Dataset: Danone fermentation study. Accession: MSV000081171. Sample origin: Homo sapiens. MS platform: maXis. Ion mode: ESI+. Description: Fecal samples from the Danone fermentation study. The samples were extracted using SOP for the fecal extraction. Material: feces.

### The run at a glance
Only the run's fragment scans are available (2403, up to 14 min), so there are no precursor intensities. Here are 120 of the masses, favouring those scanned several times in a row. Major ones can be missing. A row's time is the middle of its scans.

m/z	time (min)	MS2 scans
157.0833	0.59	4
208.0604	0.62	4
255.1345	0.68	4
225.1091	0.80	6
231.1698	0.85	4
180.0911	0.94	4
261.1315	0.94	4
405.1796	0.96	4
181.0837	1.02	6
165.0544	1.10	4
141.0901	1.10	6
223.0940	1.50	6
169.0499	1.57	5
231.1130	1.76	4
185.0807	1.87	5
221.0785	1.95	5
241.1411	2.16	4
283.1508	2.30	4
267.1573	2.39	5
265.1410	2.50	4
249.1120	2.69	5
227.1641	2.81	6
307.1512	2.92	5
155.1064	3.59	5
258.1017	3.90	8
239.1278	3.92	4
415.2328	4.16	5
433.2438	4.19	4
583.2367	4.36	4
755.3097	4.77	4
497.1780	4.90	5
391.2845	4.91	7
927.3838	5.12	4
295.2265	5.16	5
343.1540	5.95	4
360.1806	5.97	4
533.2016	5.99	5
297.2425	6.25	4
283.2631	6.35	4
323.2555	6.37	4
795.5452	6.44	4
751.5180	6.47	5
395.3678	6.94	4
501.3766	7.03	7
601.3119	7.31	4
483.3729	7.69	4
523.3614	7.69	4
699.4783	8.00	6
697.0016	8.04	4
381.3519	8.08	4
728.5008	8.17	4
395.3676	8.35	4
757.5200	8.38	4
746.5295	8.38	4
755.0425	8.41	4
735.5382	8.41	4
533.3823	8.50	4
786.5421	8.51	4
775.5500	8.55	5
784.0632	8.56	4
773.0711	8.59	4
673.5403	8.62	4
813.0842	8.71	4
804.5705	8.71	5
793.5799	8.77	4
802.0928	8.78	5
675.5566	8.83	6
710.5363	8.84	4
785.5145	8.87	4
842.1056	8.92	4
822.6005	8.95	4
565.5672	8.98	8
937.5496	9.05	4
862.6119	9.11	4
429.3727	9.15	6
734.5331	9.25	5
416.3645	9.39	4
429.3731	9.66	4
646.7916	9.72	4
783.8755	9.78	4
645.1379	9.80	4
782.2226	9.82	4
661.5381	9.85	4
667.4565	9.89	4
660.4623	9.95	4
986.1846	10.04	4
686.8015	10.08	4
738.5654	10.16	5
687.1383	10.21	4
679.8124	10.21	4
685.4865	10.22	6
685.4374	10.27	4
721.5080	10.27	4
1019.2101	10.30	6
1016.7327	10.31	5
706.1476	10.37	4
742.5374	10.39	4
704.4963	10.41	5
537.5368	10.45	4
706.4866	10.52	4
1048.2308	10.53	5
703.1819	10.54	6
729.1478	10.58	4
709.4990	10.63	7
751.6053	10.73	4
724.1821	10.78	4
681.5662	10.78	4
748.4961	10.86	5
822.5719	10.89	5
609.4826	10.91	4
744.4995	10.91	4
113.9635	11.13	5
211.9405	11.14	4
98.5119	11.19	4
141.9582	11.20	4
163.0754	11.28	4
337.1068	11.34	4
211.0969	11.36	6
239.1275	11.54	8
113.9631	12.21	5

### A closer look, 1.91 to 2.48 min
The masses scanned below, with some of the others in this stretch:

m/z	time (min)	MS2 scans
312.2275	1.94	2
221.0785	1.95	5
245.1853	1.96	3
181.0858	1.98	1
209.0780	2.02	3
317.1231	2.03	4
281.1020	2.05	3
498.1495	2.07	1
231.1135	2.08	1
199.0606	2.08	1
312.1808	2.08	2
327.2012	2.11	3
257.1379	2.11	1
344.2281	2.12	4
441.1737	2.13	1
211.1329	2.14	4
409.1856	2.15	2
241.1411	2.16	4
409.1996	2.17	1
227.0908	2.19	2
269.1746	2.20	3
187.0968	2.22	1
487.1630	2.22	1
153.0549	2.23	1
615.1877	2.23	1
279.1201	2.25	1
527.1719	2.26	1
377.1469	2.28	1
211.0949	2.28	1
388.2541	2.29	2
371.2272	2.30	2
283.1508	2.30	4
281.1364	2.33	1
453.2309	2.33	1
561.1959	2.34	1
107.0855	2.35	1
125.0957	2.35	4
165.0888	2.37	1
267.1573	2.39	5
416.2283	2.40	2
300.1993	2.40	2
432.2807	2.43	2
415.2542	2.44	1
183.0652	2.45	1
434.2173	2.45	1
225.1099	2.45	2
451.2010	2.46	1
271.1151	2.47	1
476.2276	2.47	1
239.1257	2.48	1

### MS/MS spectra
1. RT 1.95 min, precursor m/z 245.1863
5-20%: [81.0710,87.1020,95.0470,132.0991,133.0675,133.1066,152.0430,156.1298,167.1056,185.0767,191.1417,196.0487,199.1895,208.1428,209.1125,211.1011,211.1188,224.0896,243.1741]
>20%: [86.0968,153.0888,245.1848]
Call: Likely formula C12H24N2O3 ([M+H]+, ion C12H25N2O3+).

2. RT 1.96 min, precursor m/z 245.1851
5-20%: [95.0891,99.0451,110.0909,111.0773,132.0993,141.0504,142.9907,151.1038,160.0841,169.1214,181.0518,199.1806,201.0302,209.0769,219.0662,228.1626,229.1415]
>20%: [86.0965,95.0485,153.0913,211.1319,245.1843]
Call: Tentatively Leucylleucine, CC(C)CC(N)C(=O)NC(CC(C)C)C(=O)O or a related isomer (C12H24N2O3, [M+H]+). Confidence 0.51. Likely class: Carboxylic acids and derivatives. A better scan would help confirm this.
Possible structures for C12H24N2O3 [M+H]+ (probability): 0.09 Leucylleucine, CC(C)CC(N)C(=O)NC(CC(C)C)C(=O)O | 0.05 H-Leu-Ile-OH, CCC(C)C(NC(=O)C(N)CC(C)C)C(=O)O | 0.86 none of these
Peak assignments: 86.0965: C5H12N+ | 95.0485: C6H7O+ | 153.0913: C9H13O2+ | 169.1214: C10H17O2+ | 199.1806: C11H23N2O+ | 245.1843: precursor

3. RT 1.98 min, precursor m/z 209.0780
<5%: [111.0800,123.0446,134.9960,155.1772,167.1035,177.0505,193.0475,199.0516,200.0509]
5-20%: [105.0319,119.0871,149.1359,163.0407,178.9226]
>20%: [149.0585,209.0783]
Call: The ion is C9H14NaO4+. A better scan would help confirm this.

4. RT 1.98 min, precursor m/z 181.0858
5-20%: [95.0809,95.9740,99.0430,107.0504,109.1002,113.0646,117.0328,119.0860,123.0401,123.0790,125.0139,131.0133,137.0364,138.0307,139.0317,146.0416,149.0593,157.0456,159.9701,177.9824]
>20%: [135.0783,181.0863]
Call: Likely formula C10H12O3 ([M+H]+, ion C10H13O3+).

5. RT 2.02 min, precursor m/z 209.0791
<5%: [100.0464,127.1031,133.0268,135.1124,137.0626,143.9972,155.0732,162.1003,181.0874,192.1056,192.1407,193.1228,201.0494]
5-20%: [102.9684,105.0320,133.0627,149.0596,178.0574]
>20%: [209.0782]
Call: The ion is C9H14NaO4+. A better scan would help confirm this.

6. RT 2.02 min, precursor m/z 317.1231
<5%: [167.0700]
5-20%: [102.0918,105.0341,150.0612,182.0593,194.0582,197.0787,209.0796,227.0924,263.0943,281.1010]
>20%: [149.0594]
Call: Likely formula C14H20O8 ([M+H]+, ion C14H21O8+). A better scan would help confirm this. Confidence 0.78.
Peak assignments: 105.0341: C7H5O+ | 149.0594: C9H9O2+ | 167.0700: C9H11O3+ | 194.0582: C10H10O4+• | 281.1010: C14H17O6+

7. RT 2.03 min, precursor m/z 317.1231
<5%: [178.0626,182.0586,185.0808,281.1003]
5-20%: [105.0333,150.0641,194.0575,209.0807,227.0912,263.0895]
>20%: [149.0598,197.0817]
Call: Likely formula C14H20O8 ([M+H]+, ion C14H21O8+). Confidence 0.88.
Peak assignments: 105.0333: C7H5O+ | 149.0598: C9H9O2+ | 185.0808: C9H13O4+ | 197.0817: C10H13O4+ | 209.0807: C11H13O4+ | 227.0912: C11H15O5+

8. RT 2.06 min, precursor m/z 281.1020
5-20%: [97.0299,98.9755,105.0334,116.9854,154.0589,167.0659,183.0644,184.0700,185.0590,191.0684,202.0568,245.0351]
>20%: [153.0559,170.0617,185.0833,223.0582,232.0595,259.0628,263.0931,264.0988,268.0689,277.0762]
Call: Best ion formula, uncertain: C14H17O6+. Possibly formed in the source. Some main peaks are unassigned, so the spectrum may be mixed.

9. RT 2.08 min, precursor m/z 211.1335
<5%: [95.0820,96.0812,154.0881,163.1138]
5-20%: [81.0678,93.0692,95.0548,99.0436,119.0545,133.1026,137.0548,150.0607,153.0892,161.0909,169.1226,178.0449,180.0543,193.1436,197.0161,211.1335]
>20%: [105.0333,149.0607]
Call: The ion is C12H19O3+. A better scan would help confirm this.

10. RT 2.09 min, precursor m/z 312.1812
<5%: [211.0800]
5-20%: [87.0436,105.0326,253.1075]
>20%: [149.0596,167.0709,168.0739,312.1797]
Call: Best ion formula, uncertain: C16H26NO5+. A better scan would help confirm this. Confidence 0.72.
Peak assignments: 87.0436: C4H7O2+ | 105.0326: C7H5O+ | 149.0596: C9H9O2+ | 167.0709: C9H11O3+ | 253.1075: C13H17O5+ | 312.1797: precursor

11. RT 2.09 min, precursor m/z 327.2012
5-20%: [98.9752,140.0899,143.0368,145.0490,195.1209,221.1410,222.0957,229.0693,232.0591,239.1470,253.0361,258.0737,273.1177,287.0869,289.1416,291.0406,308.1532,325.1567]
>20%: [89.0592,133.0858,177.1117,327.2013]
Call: Tentatively heptaethylene glycol, OCCOCCOCCOCCOCCOCCOCCO (C14H30O8, [M+H]+).

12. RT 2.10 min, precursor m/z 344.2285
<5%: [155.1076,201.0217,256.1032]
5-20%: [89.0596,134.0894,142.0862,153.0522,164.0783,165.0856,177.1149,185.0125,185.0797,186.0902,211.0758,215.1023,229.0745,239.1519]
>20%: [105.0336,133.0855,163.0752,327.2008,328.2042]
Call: Appears at about the same time as scan 11, and the two masses fit one molecule, C14H30O8, as [M+H]+ there and [M+NH4]+ here. Likely heptaethylene glycol, OCCOCCOCCOCCOCCOCCOCCO (C14H30O8, [M+NH4]+). Confidence 0.89. Likely class: Organooxygen compounds.
Possible structures for C14H30O8 [M+NH4]+ (probability): 0.89 heptaethylene glycol, OCCOCCOCCOCCOCCOCCOCCO | 0.11 none of these
Peak assignments: 89.0596: C4H9O2+ (piece *CCOCCO) | 105.0336: C7H5O+ | 133.0855: C6H13O3+ (piece *CCOCCOCCO) | 163.0752: C10H11O2+ | 177.1149: C11H15NO+• | 327.2008: C14H31O8+

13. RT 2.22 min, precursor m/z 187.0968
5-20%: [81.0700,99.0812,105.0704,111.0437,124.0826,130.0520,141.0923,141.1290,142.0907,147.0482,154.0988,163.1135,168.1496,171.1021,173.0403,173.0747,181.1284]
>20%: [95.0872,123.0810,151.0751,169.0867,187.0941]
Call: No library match. Formula: undetermined. Neutral losses: H2O to 169.0867, 2 H2O to 151.0751, CH2O2 to 141.0923, CH2O2 + H2O to 123.0810. Small ions: 171.1021 C9H15O3+, 123.0810 C8H11O+, 111.0437 C6H7O2+, 81.0700 C6H9+.

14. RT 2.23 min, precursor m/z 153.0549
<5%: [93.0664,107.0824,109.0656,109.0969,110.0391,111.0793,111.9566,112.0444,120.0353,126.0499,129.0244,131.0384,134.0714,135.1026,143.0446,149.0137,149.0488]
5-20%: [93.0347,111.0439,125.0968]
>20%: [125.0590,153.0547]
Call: Likely formula C8H8O3 ([M+H]+, ion C8H9O3+). A better scan would help confirm this. Confidence 0.82.
Possible structures for C8H8O3 [M+H]+ (probability): 0.20 Vanillin, COc1cc(C=O)ccc1O | 0.09 5-methoxy-4-oxocyclohexa-1,5-diene-1-carbaldehyde, COC1=CC(C=O)=CCC1=O | 0.04 3,5-dimethylcyclohex-5-ene-1,2,4-trione, CC1=CC(=O)C(=O)C(C)C1=O | 0.67 none of these
Peak assignments: 109.0656: C7H9O+ | 111.0439: C6H7O2+ | 125.0590: C7H9O2+ | 153.0547: precursor

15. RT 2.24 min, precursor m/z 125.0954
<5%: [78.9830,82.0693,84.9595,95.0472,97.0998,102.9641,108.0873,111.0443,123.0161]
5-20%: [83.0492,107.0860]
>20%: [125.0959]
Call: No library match. Formula: undetermined. Neutral losses: C3H6 to 83.0492. Small ions: 107.0860 C8H11+, 83.0492 C5H7O+.

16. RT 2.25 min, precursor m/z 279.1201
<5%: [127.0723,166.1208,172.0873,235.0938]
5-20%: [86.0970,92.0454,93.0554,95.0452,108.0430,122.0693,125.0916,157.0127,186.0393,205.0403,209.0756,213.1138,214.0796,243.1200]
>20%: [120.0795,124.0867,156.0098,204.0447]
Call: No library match. Formula: undetermined. Small ions: 124.0867 C6H10N3+, 86.0970 C5H12N+.

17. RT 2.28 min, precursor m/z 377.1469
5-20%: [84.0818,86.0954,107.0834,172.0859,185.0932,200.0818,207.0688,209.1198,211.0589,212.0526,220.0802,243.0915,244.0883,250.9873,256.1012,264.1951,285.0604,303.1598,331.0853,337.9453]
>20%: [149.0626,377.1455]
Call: The ion is C17H21N4O6+. A better scan would help confirm this.

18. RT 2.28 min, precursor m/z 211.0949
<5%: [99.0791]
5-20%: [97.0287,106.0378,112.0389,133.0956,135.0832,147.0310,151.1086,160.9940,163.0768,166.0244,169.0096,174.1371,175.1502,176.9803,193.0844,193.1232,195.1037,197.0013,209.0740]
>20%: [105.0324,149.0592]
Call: Best ion formula, uncertain: C9H16NaO4+. A better scan would help confirm this.

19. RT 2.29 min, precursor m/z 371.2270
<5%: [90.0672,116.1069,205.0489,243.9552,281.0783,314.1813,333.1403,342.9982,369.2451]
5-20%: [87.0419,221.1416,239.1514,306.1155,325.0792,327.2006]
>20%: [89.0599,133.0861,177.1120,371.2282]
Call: The ion is C16H35O9+. A better scan would help confirm this. Confidence 0.97.
Peak assignments: 89.0599: C4H9O2+ | 133.0861: C6H13O3+ | 177.1120: C8H17O4+ | 327.2006: C14H31O8+ | 371.2282: precursor

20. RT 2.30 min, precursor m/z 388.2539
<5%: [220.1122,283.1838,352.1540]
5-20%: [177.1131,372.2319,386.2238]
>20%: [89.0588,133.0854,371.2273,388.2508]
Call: Likely Octaethylene glycol, OCCOCCOCCOCCOCCOCCOCCOCCO (C16H34O9, [M+NH4]+). A better scan would help confirm this. Confidence 0.78.
Possible structures for C16H34O9 [M+NH4]+ (probability): 0.78 Octaethylene glycol, OCCOCCOCCOCCOCCOCCOCCOCCO | 0.22 none of these
Peak assignments: 89.0588: C4H9O2+ (piece *CCOCCO) | 133.0854: C6H13O3+ (piece *CCOCCOCCO) | 371.2273: C16H35O9+ | 388.2508: precursor

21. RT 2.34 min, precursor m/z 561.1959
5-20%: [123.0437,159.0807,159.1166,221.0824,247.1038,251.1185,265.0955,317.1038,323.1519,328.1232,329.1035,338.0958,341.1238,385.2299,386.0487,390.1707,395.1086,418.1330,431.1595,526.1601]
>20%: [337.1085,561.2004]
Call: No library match. Formula: undetermined. Neutral losses: H2O + NH3 to 526.1601. Small ions: 159.1166 C12H15+, 123.0437 C7H7O2+.

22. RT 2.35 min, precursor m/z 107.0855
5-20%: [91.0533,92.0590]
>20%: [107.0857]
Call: The ion is C8H11+. Confidence 0.95.
Peak assignments: 91.0533: C7H7+ | 107.0857: precursor

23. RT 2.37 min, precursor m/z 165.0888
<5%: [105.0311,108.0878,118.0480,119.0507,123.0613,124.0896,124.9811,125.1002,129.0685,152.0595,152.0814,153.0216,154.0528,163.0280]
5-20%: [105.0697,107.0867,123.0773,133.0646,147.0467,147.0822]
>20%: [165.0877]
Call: Best ion formula, uncertain: C8H14NaO2+. A better scan would help confirm this.

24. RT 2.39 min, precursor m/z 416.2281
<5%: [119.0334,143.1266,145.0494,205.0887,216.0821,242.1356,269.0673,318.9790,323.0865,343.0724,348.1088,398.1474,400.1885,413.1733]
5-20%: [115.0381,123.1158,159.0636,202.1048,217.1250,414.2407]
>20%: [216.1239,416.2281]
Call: Likely formula C20H33NO8 ([M+H]+, ion C20H34NO8+). A better scan would help confirm this. Confidence 0.76.
Possible structures for C20H33NO8 [M+H]+ (probability): 0.10 COC(=O)CCC(=O)OCCN1C(C)(C)CC(OC(=O)CCC(=O)O)CC1(C)C (in silico) | 0.90 none of these
Peak assignments: 115.0381: C5H7O3+ | 119.0334: C4H7O4+ | 123.1158: C9H15+ | 145.0494: C6H9O4+ | 205.0887: C15H11N+• | 216.1239: C10H18NO4+ | 416.2281: precursor

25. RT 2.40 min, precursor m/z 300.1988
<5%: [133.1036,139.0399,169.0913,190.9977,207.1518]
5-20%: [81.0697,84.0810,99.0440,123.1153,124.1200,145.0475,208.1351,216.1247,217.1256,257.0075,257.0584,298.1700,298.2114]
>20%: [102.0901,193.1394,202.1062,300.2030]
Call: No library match. Formula: undetermined. Small ions: 99.0440 C5H7O2+, 84.0810 C5H10N+, 81.0697 C6H9+.

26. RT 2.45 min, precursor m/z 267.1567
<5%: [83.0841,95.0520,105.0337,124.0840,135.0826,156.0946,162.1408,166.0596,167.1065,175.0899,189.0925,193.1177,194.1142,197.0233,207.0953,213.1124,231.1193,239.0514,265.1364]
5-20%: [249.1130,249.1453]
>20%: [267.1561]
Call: The ion is C13H24NaO4+. A better scan would help confirm this.

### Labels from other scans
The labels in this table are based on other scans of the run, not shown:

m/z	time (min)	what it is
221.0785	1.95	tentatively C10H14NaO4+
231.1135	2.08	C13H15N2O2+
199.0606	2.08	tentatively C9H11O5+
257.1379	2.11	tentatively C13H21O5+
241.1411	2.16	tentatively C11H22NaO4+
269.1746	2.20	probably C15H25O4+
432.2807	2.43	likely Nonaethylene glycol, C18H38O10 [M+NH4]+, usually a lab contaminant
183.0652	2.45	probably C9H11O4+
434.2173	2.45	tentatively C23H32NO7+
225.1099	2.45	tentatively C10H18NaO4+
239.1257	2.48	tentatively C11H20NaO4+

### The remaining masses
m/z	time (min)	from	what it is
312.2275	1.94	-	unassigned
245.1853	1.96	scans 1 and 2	tentatively Leucylleucine or an isomer, C12H24N2O3 [M+H]+
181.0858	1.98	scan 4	probably C10H12O3 [M+H]+
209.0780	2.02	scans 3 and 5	probably C9H14NaO4+
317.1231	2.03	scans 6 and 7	probably C14H20O8 [M+H]+
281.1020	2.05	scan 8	tentatively C14H17O6+ (the spectrum may be mixed)
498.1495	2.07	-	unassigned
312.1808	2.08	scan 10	tentatively C16H26NO5+
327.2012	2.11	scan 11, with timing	probably [M+H]+ of the molecule that gives 344.2281 (likely heptaethylene glycol), usually a lab contaminant
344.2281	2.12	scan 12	likely heptaethylene glycol, C14H30O8 [M+NH4]+, usually a lab contaminant
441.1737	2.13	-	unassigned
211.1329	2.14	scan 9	probably C12H19O3+
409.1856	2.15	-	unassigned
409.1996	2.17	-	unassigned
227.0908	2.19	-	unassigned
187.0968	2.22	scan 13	unassigned
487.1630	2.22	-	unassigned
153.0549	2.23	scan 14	probably C8H8O3 [M+H]+
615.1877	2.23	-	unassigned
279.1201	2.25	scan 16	unassigned
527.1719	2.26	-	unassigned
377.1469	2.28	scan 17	probably C17H21N4O6+
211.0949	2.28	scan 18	tentatively C9H16NaO4+
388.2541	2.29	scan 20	likely Octaethylene glycol, C16H34O9 [M+NH4]+, usually a lab contaminant
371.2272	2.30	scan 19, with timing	probably [M+H]+ of the molecule that gives 388.2541 (likely Octaethylene glycol), usually a lab contaminant
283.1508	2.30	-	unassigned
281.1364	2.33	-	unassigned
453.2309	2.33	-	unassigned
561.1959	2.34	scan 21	unassigned
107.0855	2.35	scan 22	C8H11+
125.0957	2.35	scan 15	unassigned
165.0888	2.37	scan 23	tentatively C8H14NaO2+
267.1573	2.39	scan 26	probably C13H24NaO4+
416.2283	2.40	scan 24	probably C20H33NO8 [M+H]+
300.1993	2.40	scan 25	unassigned
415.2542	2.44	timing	probably [M+H]+ of the molecule that gives 432.2807 (likely Nonaethylene glycol), usually a lab contaminant
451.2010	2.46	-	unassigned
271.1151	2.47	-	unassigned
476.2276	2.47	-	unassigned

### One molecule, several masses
- At 2.12 min, 2 masses probably come from one molecule, likely heptaethylene glycol (C14H30O8), usually a lab contaminant: 344.2281 [M+NH4]+ and 327.2012 [M+H]+.
- At 2.29 min, 2 masses probably come from one molecule, likely Octaethylene glycol (C16H34O9), usually a lab contaminant: 388.2541 [M+NH4]+ and 371.2272 [M+H]+.
- At 2.43 min, 2 masses probably come from one molecule, likely Nonaethylene glycol (C18H38O10), usually a lab contaminant: 432.2807 [M+NH4]+ and 415.2542 [M+H]+.